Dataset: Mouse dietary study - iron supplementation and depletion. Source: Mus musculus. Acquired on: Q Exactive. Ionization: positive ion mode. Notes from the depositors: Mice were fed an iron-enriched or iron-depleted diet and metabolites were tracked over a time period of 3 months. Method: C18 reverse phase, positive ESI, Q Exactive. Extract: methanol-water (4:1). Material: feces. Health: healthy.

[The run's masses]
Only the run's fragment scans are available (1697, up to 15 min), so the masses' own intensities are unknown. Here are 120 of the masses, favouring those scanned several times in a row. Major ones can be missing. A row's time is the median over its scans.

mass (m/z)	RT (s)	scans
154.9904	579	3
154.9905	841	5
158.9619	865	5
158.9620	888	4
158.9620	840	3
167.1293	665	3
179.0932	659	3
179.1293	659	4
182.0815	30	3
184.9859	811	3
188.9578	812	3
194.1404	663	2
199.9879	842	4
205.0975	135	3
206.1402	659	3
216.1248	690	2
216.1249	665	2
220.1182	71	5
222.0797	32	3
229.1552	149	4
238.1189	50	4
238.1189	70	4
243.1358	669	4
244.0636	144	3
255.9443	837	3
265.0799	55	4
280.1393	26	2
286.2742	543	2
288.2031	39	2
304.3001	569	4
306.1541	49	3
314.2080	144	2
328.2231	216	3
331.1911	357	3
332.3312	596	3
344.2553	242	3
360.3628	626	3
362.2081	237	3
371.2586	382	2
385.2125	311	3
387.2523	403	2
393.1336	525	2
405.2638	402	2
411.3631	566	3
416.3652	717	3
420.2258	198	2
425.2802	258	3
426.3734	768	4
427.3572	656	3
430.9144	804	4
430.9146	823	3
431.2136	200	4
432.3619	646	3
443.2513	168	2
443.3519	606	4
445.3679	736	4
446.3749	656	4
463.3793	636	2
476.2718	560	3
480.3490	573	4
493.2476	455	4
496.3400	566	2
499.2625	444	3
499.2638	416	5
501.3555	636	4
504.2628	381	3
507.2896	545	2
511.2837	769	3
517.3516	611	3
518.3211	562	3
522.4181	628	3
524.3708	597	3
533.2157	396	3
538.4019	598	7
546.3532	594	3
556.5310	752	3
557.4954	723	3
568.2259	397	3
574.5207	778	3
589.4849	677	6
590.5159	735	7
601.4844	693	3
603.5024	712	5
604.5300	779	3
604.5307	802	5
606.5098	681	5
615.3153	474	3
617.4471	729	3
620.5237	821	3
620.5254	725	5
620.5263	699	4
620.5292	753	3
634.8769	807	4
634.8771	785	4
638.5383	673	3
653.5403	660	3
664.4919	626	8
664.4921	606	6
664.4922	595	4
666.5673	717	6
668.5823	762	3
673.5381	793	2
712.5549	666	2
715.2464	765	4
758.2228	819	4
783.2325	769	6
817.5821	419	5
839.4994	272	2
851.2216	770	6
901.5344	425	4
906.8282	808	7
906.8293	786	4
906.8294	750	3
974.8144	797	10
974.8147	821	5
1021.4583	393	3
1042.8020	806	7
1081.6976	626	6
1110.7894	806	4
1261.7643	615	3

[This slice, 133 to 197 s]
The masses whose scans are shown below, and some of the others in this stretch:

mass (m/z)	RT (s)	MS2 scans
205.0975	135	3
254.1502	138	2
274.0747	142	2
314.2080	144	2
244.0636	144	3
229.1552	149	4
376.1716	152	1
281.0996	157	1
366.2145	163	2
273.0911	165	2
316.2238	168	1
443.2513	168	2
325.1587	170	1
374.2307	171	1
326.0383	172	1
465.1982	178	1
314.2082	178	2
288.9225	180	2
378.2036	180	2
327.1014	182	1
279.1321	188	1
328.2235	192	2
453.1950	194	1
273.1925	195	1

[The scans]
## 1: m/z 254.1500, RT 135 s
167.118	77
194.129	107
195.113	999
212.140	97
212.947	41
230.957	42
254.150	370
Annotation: C12H20N3O3+; most likely C12H19N3O3 as [M+H]+. No structure assigned.
Candidates for C12H19N3O3 [M+H]+, with the chance of each:
CC(=O)NCCCC1NC(=O)C2CCCN2C1=O (in silico) 0.22
something else 0.78
Peaks:
167.118 C9H15N2O+ (C3H5NO2 lost)
194.129 C10H16N3O+ (C2H4O2 lost)
195.113 C10H15N2O2+ (C2H5NO lost)
212.140 C10H18N3O2+ (C2H2O lost)
254.150 precursor

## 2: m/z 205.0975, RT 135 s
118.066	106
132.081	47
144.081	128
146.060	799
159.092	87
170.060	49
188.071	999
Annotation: [M+H]+, C11H12N2O2, NC(Cc1c[nH]c2ccccc12)C(=O)O, Tryptophan [level 2] Ambiguous: O=C(O)CNCc1c[nH]c2ccccc12 fits too.
Peaks:
118.066 C8H8N+ (C3H5NO2 lost)
132.081 C9H10N+ (C2H3NO2 lost)
144.081 C10H10N+ (CH3NO2 lost)
146.060 C9H8NO+ (C2H5NO lost)
159.092 C10H11N2+ (CH2O2 lost)
170.060 C11H8NO+ (H2O + NH3 lost)
188.071 C11H10NO2+ (NH3 lost)

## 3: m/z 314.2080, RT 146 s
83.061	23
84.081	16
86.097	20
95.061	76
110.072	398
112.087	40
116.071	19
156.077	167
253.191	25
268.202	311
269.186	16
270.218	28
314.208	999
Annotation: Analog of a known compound (CCCCCCCCC(=O)NC(Cc1c[nH]cn1)C(=O)O); mass difference +18.0106, +H2O. That gives C15H28N3O4+. Most simply water added: a hydrated form, or a less dehydrated ion of the same compound, position undetermined.
Peaks:
83.061 C4H7N2+
84.081 C5H10N+
86.097 C5H12N+
95.061 C5H7N2+
110.072 C5H8N3+
112.087 C5H10N3+
116.071 C5H10NO2+ (C10H18N2O2 lost)
156.077 C6H10N3O2+ (C9H18O2 lost)
253.191 C14H25N2O2+ (CH3NO2 lost)
268.202 C14H26N3O2+ (CH2O2 lost)
269.186 C14H25N2O3+ (CH3NO lost)
270.218 C14H28N3O2+ (CO2 lost)
314.208 precursor

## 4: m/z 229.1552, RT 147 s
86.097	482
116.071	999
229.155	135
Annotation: C11H21N2O3+; most likely C11H20N2O3 as [M+H]+. No structure assigned. Class: Carboxylic acids and derivatives.
Candidates for C11H20N2O3 [M+H]+, with the chance of each:
H-Ile-Pro-OH, CCC(C)C(N)C(=O)N1CCCC1C(=O)O 0.29
Leucylproline, CC(C)CC(N)C(=O)N1CCCC1C(=O)O 0.17
something else 0.54
Peaks:
86.097 C5H12N+ (C6H9NO3 lost)
116.071 C5H10NO2+ (C6H11NO lost)
229.155 precursor

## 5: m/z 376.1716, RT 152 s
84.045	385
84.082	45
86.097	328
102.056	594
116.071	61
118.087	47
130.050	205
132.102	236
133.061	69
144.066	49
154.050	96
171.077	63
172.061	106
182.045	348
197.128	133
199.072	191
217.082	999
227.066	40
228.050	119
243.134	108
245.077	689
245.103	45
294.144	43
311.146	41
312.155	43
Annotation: C15H26N3O8+; most likely C15H25N3O8 as [M+H]+. No structure assigned.
Candidates for C15H25N3O8 [M+H]+, with the chance of each:
Asp-Glu-Ile, CCC(C)C(NC(=O)C(CCC(=O)O)NC(=O)C(N)CC(=O)O)C(=O)O 0.09
Asp-Glu-Leu, CC(C)CC(NC(=O)C(CCC(=O)O)NC(=O)C(N)CC(=O)O)C(=O)O 0.08
something else 0.83
Peaks:
84.045 C4H6NO+
84.082 C5H10N+
86.097 C5H12N+
102.056 C4H8NO2+
116.071 C5H10NO2+
118.087 C5H12NO2+
130.050 C5H8NO3+
132.102 C6H14NO2+
133.061 C4H9N2O3+
144.066 C6H10NO3+
154.050 C7H8NO3+
171.077 C7H11N2O3+
172.061 C7H10NO4+
182.045 C8H8NO4+ (C7H18N2O4 lost)
197.128 C10H17N2O2+ (C5H9NO6 lost)
199.072 C8H11N2O4+ (C7H15NO4 lost)
217.082 C8H13N2O5+ (C7H13NO3 lost)
227.066 C9H11N2O5+ (C6H15NO3 lost)
228.050 C9H10NO6+ (C6H16N2O2 lost)
243.134 C11H19N2O4+ (C4H7NO4 lost)
245.077 C9H13N2O6+ (C6H13NO2 lost)
245.103 C11H17O6+ (C4H9N3O2 lost)
311.146 C11H23N2O8+ (C4H3N lost)
312.155 C14H22N3O5+ (CH2O2 + H2O lost)

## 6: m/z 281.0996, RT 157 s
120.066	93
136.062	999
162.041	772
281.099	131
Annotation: Tentatively 3-hydroxy-2-(7H-purin-6-ylcarbamoylamino)butanoic acid, CC(O)C(NC(=O)Nc1ncnc2nc[nH]c12)C(=O)O (C10H12N6O4, [M+H]+).
Candidates for C10H12N6O4 [M+H]+, with the chance of each:
3-hydroxy-2-(7H-purin-6-ylcarbamoylamino)butanoic acid, CC(O)C(NC(=O)Nc1ncnc2nc[nH]c12)C(=O)O 0.66
something else 0.34
Peaks:
120.066 C4H10NO3+ (C6H3N5O lost)
136.062 C5H6N5+ (C5H7NO4 lost)
162.041 C6H4N5O+ (C4H9NO3 lost)
281.099 precursor

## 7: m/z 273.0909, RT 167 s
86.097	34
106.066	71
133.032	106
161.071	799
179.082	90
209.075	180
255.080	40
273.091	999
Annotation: C11H17N2O4S+; most likely C11H16N2O4S as [M+H]+. No structure assigned.
Peaks:
86.097 C5H12N+ (C6H5NO4S lost)
106.066 C7H8N+ (C4H9NO4S lost)
133.032 C5H9O2S+ (C6H8N2O2 lost)
161.071 C9H9N2O+
179.082 C9H11N2O2+ (C2H6O2S lost)
209.075 C10H13N2OS+ (CH2O2 + H2O lost)
255.080 C11H15N2O3S+ (H2O lost)
273.091 precursor

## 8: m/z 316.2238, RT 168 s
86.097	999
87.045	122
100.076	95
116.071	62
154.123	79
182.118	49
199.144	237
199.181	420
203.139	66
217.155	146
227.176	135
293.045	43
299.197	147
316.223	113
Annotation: C15H30N3O4+; most likely C15H29N3O4 as [M+H]+. No structure assigned.
Candidates for C15H29N3O4 [M+H]+, with the chance of each:
Leu-Leu-Ala, CC(C)CC(N)C(=O)NC(CC(C)C)C(=O)NC(C)C(=O)O 0.13
Leu-Ile-Ala, CCC(C)C(NC(=O)C(N)CC(C)C)C(=O)NC(C)C(=O)O 0.06
Ile-Leu-Ala, CCC(C)C(N)C(=O)NC(CC(C)C)C(=O)NC(C)C(=O)O 0.05
Ile-Ile-Ala, CCC(C)C(N)C(=O)NC(C(=O)NC(C)C(=O)O)C(C)CC 0.04
something else 0.72
Peaks:
86.097 C5H12N+
87.045 C4H7O2+
100.076 C5H10NO+
116.071 C5H10NO2+
154.123 C9H16NO+ (C6H14N2O3 lost)
182.118 C10H16NO2+ (C5H14N2O2 lost)
199.144 C10H19N2O2+ (C5H11NO2 lost)
199.181 C11H23N2O+ (C4H7NO3 lost)
203.139 C9H19N2O3+ (C6H11NO lost)
217.155 C10H21N2O3+ (C5H9NO lost)
227.176 C12H23N2O2+ (C3H7NO2 lost)
299.197 C15H27N2O4+ (NH3 lost)
316.223 precursor

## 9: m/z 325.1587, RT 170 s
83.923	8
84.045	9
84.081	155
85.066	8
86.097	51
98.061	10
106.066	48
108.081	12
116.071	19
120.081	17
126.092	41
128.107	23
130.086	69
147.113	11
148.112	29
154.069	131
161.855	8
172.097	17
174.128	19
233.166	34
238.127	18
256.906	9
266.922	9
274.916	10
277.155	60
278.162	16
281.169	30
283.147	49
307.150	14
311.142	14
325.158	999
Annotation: Losses from the precursor: C2H2O to 283.147, CO2 to 281.169, CH4S to 277.155. Ranked ion formulas (unconfirmed): C16H25N2O3S+ 0.83. The first would be C16H24N2O3S as [M+H]+. Under C16H25N2O3S+: fragment formulas: 311.142 C15H23N2O3S+, 307.150 C16H23N2O2S+, 283.147 C14H23N2O2S+, 281.169 C15H25N2OS+, 277.155 C15H21N2O3+, 238.127 C13H20NOS+, 233.166 C14H21N2O+, 174.128 C12H16N+, 172.097 C8H14NO3+, 154.069 C8H12NS+, 148.112 C10H14N+, 147.113 C6H15N2O2+, 130.086 C6H12NO2+, 128.107 C7H14NO+, 126.092 C7H12NO+, 120.081 C8H10N+, 116.071 C5H10NO2+, 108.081 C7H10N+, 106.066 C7H8N+, 86.097 C5H12N+, 85.066 C5H9O+, 84.081 C5H10N+, 84.045 C4H6NO+. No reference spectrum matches.

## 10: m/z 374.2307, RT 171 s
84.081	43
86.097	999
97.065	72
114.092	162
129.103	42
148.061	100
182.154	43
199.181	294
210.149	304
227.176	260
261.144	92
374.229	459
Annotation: [M+H]+ of C17H31N3O6; a weak lead is Ile-Ile-Glu, CCC(C)C(N)C(=O)NC(C(=O)NC(CCC(=O)O)C(=O)O)C(C)CC or something close to it.
Candidates for C17H31N3O6 [M+H]+, with the chance of each:
Ile-Ile-Glu, CCC(C)C(N)C(=O)NC(C(=O)NC(CCC(=O)O)C(=O)O)C(C)CC 0.16
Leu-Leu-Glu, CC(C)CC(N)C(=O)NC(CC(C)C)C(=O)NC(CCC(=O)O)C(=O)O 0.10
Ile-Leu-Glu, CCC(C)C(N)C(=O)NC(CC(C)C)C(=O)NC(CCC(=O)O)C(=O)O 0.07
Leu-Ile-Glu, CCC(C)C(NC(=O)C(N)CC(C)C)C(=O)NC(CCC(=O)O)C(=O)O 0.05
something else 0.62
Peaks:
84.081 C5H10N+
86.097 C5H12N+
97.065 C6H9O+
114.092 C6H12NO+
129.103 C6H13N2O+
148.061 C5H10NO4+
182.154 C11H20NO+ (C6H12N2O5 lost)
199.181 C11H23N2O+ (C6H9NO5 lost)
210.149 C12H20NO2+ (C5H12N2O4 lost)
227.176 C12H23N2O2+ (C5H9NO4 lost)
261.144 C11H21N2O5+ (C6H11NO lost)
374.229 precursor

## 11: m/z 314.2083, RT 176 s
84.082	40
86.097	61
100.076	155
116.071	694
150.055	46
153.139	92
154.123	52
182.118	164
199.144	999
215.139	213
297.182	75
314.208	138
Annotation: C15H28N3O4+; most likely C15H27N3O4 as [M+H]+. No structure assigned. Class: Carboxylic acids and derivatives.
Peaks:
84.082 C5H10N+
86.097 C5H12N+
100.076 C5H10NO+
116.071 C5H10NO2+ (C10H18N2O2 lost)
150.055 C8H8NO2+
153.139 C9H17N2+ (C6H11NO4 lost)
154.123 C9H16NO+ (C6H12N2O3 lost)
182.118 C10H16NO2+ (C5H12N2O2 lost)
199.144 C10H19N2O2+ (C5H9NO2 lost)
215.139 C10H19N2O3+ (C5H9NO lost)
297.182 C15H25N2O4+ (NH3 lost)
314.208 precursor

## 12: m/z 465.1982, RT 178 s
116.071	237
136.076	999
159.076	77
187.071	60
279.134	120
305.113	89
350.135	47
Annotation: C21H29N4O8+; most likely C21H28N4O8 as [M+H]+. No structure assigned.
Peaks:
116.071 C5H10NO2+
136.076 C8H10NO+
159.076 C6H11N2O3+
187.071 C7H11N2O4+
279.134 C14H19N2O4+ (C7H10N2O4 lost)
305.113 C15H17N2O5+ (C6H12N2O3 lost)
350.135 C16H20N3O6+ (C5H9NO2 lost)

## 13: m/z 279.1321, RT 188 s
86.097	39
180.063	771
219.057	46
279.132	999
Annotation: Best ion formula, uncertain: C12H20N2NaO4+. Another ion of the same compound would help confirm this.
Peaks:
86.097 C5H12N+ (C7H8NNaO4 lost)
180.063 C7H11NNaO3+ (C5H9NO lost)
279.132 precursor

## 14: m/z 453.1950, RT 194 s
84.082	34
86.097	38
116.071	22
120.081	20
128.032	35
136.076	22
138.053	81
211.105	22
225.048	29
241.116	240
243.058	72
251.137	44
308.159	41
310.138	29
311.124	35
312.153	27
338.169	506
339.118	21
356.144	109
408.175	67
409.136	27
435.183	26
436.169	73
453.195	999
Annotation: C18H30N4NaO8+; most likely C18H30N4O8 as [M+Na]+. No structure assigned.
Peaks:
84.082 C5H10N+
86.097 C5H12N+
116.071 C5H10NO2+
120.081 C8H10N+
128.032 C3H7NNaO3+
136.076 C8H10NO+
138.053 C5H9NNaO2+
225.048 C7H10N2NaO5+
251.137 C11H20N2NaO3+
308.159 C13H23N3NaO4+ (C5H7NO4 lost)
310.138 C12H21N3NaO5+ (C6H9NO3 lost)
311.124 C14H19N2O6+ (C4H11N2NaO2 lost)
312.153 C12H23N3NaO5+ (C6H7NO3 lost)
338.169 C14H25N3NaO5+ (C4H5NO3 lost)
356.144 C13H23N3NaO7+ (C5H7NO lost)
408.175 C17H27N3NaO7+ (CH3NO lost)
436.169 C18H27N3NaO8+ (NH3 lost)
453.195 precursor

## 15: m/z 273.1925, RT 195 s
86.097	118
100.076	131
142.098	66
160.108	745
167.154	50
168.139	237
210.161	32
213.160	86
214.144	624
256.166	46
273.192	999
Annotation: C12H25N4O3+; most likely C12H24N4O3 as [M+H]+. No structure assigned.
Candidates for C12H24N4O3 [M+H]+, with the chance of each:
CCC(C)C(NC(=O)CCCCNC(=N)N)C(=O)O (in silico) 0.18
CC(C)CC(NC(=O)CCCCNC(=N)N)C(=O)O (in silico) 0.04
something else 0.78
Peaks:
86.097 C5H12N+ (C7H13N3O3 lost)
100.076 C5H10NO+ (C7H15N3O2 lost)
142.098 C6H12N3O+ (C6H13NO2 lost)
160.108 C6H14N3O2+ (C6H11NO lost)
167.154 C10H19N2+ (C2H6N2O3 lost)
168.139 C10H18NO+ (C2H7N3O2 lost)
210.161 C11H20N3O+ (CH5NO2 lost)
213.160 C11H21N2O2+ (CH4N2O lost)
214.144 C11H20NO3+ (CH5N3 lost)
256.166 C12H22N3O3+ (NH3 lost)
273.192 precursor

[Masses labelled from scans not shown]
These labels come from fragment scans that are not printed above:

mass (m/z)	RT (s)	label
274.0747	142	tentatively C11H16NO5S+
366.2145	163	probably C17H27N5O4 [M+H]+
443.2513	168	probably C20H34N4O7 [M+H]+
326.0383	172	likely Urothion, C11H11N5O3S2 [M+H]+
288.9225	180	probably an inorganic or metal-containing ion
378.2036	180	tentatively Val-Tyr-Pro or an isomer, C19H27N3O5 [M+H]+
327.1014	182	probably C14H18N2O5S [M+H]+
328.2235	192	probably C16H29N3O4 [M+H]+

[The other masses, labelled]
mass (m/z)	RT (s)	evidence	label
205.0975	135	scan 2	putatively Tryptophan or an isomer, C11H12N2O2 [M+H]+
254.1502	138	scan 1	probably C12H19N3O3 [M+H]+
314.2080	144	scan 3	C15H28N3O4+
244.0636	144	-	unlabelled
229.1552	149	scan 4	probably C11H20N2O3 [M+H]+
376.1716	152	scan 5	probably C15H25N3O8 [M+H]+
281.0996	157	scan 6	tentatively 3-hydroxy-2-(7H-purin-6-ylcarbamoylamino)butanoic acid, C10H12N6O4 [M+H]+
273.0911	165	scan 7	probably C11H16N2O4S [M+H]+
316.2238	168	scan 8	probably C15H29N3O4 [M+H]+
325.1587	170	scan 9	unlabelled
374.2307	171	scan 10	tentatively Ile-Ile-Glu or an isomer, C17H31N3O6 [M+H]+
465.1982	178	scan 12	probably C21H28N4O8 [M+H]+
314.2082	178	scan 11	probably C15H27N3O4 [M+H]+
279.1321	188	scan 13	tentatively C12H20N2NaO4+
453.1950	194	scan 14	probably C18H30N4O8 [M+Na]+
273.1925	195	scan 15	probably C12H24N4O3 [M+H]+